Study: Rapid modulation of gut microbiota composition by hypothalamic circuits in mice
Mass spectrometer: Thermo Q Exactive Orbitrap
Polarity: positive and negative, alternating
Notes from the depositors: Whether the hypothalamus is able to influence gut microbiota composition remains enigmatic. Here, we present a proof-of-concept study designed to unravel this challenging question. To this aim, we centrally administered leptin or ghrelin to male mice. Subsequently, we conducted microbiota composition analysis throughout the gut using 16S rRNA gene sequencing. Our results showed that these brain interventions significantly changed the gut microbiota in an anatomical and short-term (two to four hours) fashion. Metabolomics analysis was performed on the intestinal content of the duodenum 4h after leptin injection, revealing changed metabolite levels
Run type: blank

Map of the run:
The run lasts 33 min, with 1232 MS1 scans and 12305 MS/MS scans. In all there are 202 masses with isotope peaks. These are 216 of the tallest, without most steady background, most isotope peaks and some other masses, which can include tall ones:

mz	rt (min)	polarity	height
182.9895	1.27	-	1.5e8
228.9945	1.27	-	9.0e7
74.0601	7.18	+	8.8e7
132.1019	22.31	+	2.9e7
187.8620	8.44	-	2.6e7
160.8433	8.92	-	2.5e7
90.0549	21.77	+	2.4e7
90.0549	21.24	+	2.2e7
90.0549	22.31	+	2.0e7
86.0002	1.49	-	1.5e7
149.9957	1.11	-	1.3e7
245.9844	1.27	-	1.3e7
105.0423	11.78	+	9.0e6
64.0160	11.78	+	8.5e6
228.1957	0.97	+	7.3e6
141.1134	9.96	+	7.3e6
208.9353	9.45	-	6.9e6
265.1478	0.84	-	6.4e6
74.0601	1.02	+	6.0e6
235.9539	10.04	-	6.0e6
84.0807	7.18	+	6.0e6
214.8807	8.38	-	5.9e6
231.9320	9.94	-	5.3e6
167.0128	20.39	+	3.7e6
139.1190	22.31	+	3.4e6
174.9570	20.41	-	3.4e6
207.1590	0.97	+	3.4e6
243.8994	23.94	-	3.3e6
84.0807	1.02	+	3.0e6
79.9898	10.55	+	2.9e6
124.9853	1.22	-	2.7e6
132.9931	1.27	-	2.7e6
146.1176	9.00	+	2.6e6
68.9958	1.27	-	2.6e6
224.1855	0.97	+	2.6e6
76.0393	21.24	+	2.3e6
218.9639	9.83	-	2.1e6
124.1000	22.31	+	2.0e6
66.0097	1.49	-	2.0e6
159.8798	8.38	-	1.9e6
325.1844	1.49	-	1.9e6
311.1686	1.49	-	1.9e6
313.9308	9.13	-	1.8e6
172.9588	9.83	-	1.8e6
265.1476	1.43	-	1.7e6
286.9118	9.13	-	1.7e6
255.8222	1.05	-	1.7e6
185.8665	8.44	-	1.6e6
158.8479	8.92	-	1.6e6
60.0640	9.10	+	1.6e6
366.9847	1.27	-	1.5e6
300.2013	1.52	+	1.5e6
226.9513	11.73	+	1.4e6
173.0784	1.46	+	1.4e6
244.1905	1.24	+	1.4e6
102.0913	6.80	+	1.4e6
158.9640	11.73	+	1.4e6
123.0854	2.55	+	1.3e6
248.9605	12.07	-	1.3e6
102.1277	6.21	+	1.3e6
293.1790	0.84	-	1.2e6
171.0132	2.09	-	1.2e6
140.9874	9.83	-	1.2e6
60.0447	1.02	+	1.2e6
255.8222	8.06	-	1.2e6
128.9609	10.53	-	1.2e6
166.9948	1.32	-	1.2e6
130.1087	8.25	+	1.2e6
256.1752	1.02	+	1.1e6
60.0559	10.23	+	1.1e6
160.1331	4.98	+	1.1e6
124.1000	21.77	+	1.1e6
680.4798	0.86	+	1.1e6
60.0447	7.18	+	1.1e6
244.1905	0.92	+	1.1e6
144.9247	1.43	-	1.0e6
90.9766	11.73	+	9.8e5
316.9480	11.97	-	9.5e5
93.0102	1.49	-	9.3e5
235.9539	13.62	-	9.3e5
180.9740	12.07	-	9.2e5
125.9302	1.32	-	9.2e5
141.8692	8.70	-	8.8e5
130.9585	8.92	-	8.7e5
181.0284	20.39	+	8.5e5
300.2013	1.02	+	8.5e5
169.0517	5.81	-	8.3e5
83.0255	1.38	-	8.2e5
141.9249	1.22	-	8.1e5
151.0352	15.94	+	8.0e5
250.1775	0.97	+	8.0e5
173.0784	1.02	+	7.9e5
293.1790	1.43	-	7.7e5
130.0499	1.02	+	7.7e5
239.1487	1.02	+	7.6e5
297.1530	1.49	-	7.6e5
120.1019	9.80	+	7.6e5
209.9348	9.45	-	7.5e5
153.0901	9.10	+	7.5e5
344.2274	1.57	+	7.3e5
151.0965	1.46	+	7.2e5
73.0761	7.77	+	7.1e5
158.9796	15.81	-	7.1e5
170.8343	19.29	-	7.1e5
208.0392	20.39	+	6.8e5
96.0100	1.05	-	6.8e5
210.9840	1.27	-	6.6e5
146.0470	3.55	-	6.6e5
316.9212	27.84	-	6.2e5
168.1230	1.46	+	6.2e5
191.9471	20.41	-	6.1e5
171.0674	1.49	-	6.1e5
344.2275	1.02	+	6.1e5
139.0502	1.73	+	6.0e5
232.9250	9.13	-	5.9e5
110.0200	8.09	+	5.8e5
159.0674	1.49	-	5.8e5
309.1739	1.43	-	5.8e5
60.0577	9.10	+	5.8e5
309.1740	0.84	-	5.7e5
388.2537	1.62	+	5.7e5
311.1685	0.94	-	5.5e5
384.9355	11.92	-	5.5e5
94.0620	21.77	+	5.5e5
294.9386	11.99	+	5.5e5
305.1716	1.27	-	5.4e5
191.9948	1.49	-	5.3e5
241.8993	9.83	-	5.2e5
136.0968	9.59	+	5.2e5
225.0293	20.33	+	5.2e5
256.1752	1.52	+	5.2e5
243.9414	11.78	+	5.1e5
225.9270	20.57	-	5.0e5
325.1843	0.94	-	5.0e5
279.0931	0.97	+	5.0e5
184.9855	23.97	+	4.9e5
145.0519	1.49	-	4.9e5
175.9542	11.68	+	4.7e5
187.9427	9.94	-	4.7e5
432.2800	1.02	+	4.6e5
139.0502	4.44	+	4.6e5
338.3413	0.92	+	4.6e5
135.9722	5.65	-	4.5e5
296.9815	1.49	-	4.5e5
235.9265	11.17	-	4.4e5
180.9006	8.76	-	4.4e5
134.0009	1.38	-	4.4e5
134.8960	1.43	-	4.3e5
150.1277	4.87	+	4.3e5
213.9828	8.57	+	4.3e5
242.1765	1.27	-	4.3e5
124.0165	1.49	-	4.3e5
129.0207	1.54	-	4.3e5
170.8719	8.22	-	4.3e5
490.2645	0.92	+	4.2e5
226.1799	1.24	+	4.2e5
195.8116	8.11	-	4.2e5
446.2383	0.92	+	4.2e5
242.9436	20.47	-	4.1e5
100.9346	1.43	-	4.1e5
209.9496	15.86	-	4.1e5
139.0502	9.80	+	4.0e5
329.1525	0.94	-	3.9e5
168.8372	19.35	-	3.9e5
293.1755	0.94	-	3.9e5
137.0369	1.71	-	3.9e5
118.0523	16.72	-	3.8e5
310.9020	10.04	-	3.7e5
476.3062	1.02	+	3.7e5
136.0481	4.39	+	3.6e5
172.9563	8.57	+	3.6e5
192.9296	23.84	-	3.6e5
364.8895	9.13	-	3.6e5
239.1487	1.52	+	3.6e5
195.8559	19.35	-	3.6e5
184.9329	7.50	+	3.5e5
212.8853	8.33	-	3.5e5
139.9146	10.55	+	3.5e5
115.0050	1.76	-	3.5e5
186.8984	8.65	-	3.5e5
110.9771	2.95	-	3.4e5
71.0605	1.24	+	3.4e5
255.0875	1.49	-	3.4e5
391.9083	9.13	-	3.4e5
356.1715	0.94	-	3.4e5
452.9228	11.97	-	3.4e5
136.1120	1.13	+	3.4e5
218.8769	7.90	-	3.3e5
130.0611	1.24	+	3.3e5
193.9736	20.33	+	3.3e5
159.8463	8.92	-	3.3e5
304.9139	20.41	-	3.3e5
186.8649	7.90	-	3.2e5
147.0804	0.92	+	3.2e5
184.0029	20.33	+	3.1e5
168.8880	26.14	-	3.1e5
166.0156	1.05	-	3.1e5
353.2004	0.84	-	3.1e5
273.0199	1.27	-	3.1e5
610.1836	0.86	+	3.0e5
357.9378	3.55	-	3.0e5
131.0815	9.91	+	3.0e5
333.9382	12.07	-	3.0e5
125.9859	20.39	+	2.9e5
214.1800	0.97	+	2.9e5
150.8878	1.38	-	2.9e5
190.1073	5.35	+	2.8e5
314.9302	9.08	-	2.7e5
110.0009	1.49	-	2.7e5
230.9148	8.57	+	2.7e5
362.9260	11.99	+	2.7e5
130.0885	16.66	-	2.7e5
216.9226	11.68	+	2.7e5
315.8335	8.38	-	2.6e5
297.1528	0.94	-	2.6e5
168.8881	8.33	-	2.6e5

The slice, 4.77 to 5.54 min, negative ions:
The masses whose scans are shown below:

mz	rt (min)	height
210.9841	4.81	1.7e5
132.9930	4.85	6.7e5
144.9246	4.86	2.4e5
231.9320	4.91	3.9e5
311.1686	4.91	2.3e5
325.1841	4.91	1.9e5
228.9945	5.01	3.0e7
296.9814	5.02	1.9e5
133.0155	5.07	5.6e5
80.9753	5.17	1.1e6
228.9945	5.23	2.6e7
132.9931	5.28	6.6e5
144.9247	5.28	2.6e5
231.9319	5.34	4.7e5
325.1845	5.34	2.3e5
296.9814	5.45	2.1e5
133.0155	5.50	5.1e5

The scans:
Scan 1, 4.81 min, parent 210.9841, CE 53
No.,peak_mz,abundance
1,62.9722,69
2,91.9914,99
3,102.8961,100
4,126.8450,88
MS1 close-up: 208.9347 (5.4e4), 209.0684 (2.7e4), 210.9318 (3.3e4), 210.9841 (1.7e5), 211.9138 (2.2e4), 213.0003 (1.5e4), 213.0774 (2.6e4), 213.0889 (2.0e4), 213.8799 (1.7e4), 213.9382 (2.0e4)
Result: Reads as inorganic or metal-containing ion.

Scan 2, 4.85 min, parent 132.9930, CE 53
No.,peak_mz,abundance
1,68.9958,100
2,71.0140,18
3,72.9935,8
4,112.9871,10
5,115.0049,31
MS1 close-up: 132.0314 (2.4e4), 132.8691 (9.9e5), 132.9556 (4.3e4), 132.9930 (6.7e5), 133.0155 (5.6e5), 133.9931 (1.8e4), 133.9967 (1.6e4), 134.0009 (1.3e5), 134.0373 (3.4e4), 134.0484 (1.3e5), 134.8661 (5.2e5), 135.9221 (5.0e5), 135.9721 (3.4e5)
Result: No formula scored well. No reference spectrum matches. The spectrum may be mixed.

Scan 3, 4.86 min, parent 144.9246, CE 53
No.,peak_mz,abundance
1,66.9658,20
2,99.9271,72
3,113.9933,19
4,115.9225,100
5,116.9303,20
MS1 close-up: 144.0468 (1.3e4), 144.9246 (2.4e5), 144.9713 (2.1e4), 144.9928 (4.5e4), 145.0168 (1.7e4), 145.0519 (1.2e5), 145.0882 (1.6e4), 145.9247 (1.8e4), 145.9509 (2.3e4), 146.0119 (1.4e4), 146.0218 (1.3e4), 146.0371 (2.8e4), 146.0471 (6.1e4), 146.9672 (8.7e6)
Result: Reads as inorganic or metal-containing ion.

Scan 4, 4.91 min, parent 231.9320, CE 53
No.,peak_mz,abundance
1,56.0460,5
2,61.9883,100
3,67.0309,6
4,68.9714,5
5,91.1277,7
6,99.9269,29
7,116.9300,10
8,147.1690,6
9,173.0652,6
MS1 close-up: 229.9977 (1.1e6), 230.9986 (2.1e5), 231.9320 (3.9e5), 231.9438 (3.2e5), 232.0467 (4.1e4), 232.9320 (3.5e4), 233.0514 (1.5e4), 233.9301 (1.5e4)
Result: Reads as inorganic or metal-containing ion. This scan alone may not settle the call.

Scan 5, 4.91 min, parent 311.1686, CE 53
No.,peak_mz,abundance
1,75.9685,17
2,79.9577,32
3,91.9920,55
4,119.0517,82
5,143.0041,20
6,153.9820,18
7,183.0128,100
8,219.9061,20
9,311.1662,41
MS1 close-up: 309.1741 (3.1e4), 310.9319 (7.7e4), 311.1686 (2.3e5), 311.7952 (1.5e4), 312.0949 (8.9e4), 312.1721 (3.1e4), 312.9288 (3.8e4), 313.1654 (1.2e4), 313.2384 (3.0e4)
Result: Best ion formula, uncertain: C17H27O3S-. This spectrum alone may not be enough to confirm it.

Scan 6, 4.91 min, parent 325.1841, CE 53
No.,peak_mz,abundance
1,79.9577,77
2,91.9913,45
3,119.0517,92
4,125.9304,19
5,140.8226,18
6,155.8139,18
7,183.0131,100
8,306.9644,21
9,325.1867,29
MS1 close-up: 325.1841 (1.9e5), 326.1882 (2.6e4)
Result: C18H29O3S-; most likely C18H30O3S as [M-H]-. No structure assigned. Likely class: Benzene and substituted derivatives. This scan alone may not settle the call.
Peak assignments:
  325.1867 = precursor
  183.0131 = C8H7O3S-
Structure candidates for C18H30O3S [M-H]-, most likely first:
  4-dodecan-3-ylbenzenesulfonic acid, CCCCCCCCCC(CC)c1ccc(S(=O)(=O)O)cc1 0.12
  2-dodecan-3-ylbenzenesulfonic acid, CCCCCCCCCC(CC)c1ccccc1S(=O)(=O)O 0.05
  4-dodecan-2-ylbenzenesulfonic acid, CCCCCCCCCCC(C)c1ccc(S(=O)(=O)O)cc1 0.04
  something else 0.79

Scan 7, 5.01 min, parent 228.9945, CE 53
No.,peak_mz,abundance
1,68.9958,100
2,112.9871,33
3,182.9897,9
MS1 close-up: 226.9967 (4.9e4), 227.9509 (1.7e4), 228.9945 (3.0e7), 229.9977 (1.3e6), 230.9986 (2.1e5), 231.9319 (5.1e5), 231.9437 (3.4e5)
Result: Ion formula C4H3F6O4-; adduct and structure open.
Peak assignments:
  182.9897 = C3HF6O2-
  68.9958 = CF3-

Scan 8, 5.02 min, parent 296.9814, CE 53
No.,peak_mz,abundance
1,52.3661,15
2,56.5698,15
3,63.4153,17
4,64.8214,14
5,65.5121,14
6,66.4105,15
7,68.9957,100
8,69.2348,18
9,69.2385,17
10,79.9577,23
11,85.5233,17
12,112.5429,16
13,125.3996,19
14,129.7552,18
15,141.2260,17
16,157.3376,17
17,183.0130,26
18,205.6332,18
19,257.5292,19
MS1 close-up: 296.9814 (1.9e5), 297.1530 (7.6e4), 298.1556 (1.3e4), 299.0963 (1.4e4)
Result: Ion formula C5H4F6NaO6-; adduct and structure open. This ion alone may not settle the call. Some main peaks are unassigned, so the spectrum may be mixed.

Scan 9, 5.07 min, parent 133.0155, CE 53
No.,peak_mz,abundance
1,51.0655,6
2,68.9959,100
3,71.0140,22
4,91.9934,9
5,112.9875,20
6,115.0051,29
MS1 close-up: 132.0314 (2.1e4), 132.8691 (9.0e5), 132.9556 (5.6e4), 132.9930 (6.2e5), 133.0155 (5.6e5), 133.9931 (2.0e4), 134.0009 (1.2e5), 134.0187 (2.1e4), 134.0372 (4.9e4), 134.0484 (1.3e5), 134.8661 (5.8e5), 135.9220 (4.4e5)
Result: Best ion formula, uncertain: C5HN4O-. This scan alone may not settle the call. The spectrum may be mixed.

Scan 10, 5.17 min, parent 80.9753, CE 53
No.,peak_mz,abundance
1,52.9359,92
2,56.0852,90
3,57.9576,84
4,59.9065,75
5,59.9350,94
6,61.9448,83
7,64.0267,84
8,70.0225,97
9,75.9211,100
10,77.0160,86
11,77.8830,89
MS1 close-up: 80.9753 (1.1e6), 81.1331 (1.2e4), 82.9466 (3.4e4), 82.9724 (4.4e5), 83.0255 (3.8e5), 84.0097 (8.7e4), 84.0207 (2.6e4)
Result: Reads as inorganic or metal-containing ion.

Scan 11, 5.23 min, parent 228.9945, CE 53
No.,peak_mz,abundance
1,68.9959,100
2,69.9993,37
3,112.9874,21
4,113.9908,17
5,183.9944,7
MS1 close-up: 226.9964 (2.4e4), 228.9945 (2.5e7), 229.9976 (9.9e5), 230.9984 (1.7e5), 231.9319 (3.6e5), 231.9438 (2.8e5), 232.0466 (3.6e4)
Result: Ion formula C4H3F6O4-; adduct and structure open. Likely class: Organooxygen compounds. This scan alone may not settle the call.
Peak assignments:
  68.9959 = CF3-

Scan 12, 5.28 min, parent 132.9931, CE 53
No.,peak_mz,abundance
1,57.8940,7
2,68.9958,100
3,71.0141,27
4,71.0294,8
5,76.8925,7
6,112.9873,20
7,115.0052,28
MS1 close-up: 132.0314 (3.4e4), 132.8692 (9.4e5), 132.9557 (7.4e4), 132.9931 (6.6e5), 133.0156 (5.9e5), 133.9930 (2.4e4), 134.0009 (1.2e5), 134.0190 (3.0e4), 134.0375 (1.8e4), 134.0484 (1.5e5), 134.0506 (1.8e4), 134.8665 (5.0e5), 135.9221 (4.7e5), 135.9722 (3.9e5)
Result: No formula scored well. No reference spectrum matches. The spectrum may be mixed.

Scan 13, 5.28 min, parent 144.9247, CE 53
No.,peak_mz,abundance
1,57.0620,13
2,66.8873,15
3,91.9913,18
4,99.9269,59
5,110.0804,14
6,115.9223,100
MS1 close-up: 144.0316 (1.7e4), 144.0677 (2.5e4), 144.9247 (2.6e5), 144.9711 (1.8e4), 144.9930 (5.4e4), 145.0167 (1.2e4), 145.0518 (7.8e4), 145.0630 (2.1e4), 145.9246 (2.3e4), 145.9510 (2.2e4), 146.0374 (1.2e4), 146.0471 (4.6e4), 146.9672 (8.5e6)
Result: Reads as inorganic or metal-containing ion. This scan alone may not settle the call.

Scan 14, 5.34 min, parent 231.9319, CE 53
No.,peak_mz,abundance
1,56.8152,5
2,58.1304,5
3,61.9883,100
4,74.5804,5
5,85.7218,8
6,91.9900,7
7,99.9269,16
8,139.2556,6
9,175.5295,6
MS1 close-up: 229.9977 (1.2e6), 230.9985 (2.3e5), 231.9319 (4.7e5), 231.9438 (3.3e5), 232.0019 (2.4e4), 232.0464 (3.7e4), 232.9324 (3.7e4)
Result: Reads as inorganic or metal-containing ion. This scan alone may not settle the call.

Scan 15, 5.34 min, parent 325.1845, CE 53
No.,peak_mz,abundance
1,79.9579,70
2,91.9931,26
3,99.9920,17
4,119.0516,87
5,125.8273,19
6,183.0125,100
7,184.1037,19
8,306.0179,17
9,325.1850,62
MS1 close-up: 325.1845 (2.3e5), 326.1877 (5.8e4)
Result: C18H29O3S-; most likely C18H30O3S as [M-H]-. No structure assigned.
Peak assignments:
  325.1850 = precursor
  183.0125 = C8H7O3S-
Structure candidates for C18H30O3S [M-H]-, most likely first:
  4-dodecan-3-ylbenzenesulfonic acid, CCCCCCCCCC(CC)c1ccc(S(=O)(=O)O)cc1 0.04
  4-dodecan-5-ylbenzenesulfonic acid, CCCCCCCC(CCCC)c1ccc(S(=O)(=O)O)cc1 0.04
  4-dodecan-2-ylbenzenesulfonic acid, CCCCCCCCCCC(C)c1ccc(S(=O)(=O)O)cc1 0.04
  4-dodecan-4-ylbenzenesulfonic acid, CCCCCCCCC(CCC)c1ccc(S(=O)(=O)O)cc1 0.04
  4-dodecan-6-ylbenzenesulfonic acid, CCCCCCC(CCCCC)c1ccc(S(=O)(=O)O)cc1 0.04
  something else 0.80

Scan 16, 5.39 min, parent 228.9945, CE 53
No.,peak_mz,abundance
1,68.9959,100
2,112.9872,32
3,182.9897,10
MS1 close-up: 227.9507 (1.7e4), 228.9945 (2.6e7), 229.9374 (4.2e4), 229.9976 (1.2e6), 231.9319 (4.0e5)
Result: Ion formula C4H3F6O4-; adduct and structure open. Likely class: Organooxygen compounds.
Peak assignments:
  182.9897 = C3HF6O2-
  68.9959 = CF3-

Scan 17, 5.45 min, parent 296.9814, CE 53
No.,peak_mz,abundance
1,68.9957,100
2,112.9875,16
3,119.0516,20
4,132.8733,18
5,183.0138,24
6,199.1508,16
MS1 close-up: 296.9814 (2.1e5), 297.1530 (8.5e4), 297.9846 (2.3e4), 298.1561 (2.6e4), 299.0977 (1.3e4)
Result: Ion formula C5H4F6NaO6-; adduct and structure open. This ion alone may not settle the call.

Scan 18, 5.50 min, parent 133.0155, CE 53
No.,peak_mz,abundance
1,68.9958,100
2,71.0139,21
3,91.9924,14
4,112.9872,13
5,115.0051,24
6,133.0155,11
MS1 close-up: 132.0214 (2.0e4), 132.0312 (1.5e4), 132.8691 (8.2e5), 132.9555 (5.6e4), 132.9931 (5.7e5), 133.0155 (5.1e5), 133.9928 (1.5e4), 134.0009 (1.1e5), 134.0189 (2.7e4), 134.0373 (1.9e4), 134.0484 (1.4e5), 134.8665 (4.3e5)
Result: Best ion formula, uncertain: C5HN4O-. This scan alone may not settle the call. The spectrum may be mixed.

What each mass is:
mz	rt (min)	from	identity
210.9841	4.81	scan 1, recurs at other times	probably an inorganic or metal-containing ion (perhaps background, or a peak's tail)
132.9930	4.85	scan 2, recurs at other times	unknown (perhaps background, or a peak's tail)
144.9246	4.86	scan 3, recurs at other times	probably an inorganic or metal-containing ion (perhaps background, or a peak's tail)
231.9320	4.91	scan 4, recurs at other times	probably an inorganic or metal-containing ion (perhaps background, or a peak's tail)
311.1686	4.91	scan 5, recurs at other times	tentatively C17H27O3S- (perhaps background, or a peak's tail)
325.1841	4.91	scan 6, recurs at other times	probably C18H30O3S [M-H]- (perhaps background, or a peak's tail)
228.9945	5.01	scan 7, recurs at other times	C4H3F6O4- (perhaps background, or a peak's tail)
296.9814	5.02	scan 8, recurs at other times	probably C5H4F6NaO6- (the spectrum may be mixed) (perhaps background, or a peak's tail)
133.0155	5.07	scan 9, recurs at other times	tentatively C5HN4O- (the spectrum may be mixed) (perhaps background, or a peak's tail)
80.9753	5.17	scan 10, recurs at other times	probably an inorganic or metal-containing ion (perhaps background, or a peak's tail)
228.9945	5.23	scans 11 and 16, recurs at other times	probably C4H3F6O4- (perhaps background, or a peak's tail)
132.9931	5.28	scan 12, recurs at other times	unknown (perhaps background, or a peak's tail)
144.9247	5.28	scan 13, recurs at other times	probably an inorganic or metal-containing ion (perhaps background, or a peak's tail)
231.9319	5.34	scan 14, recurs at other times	probably an inorganic or metal-containing ion (perhaps background, or a peak's tail)
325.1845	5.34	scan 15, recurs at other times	probably C18H30O3S [M-H]- (perhaps background, or a peak's tail)
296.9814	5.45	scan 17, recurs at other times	probably C5H4F6NaO6- (perhaps background, or a peak's tail)
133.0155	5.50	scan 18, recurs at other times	tentatively C5HN4O- (the spectrum may be mixed) (perhaps background, or a peak's tail)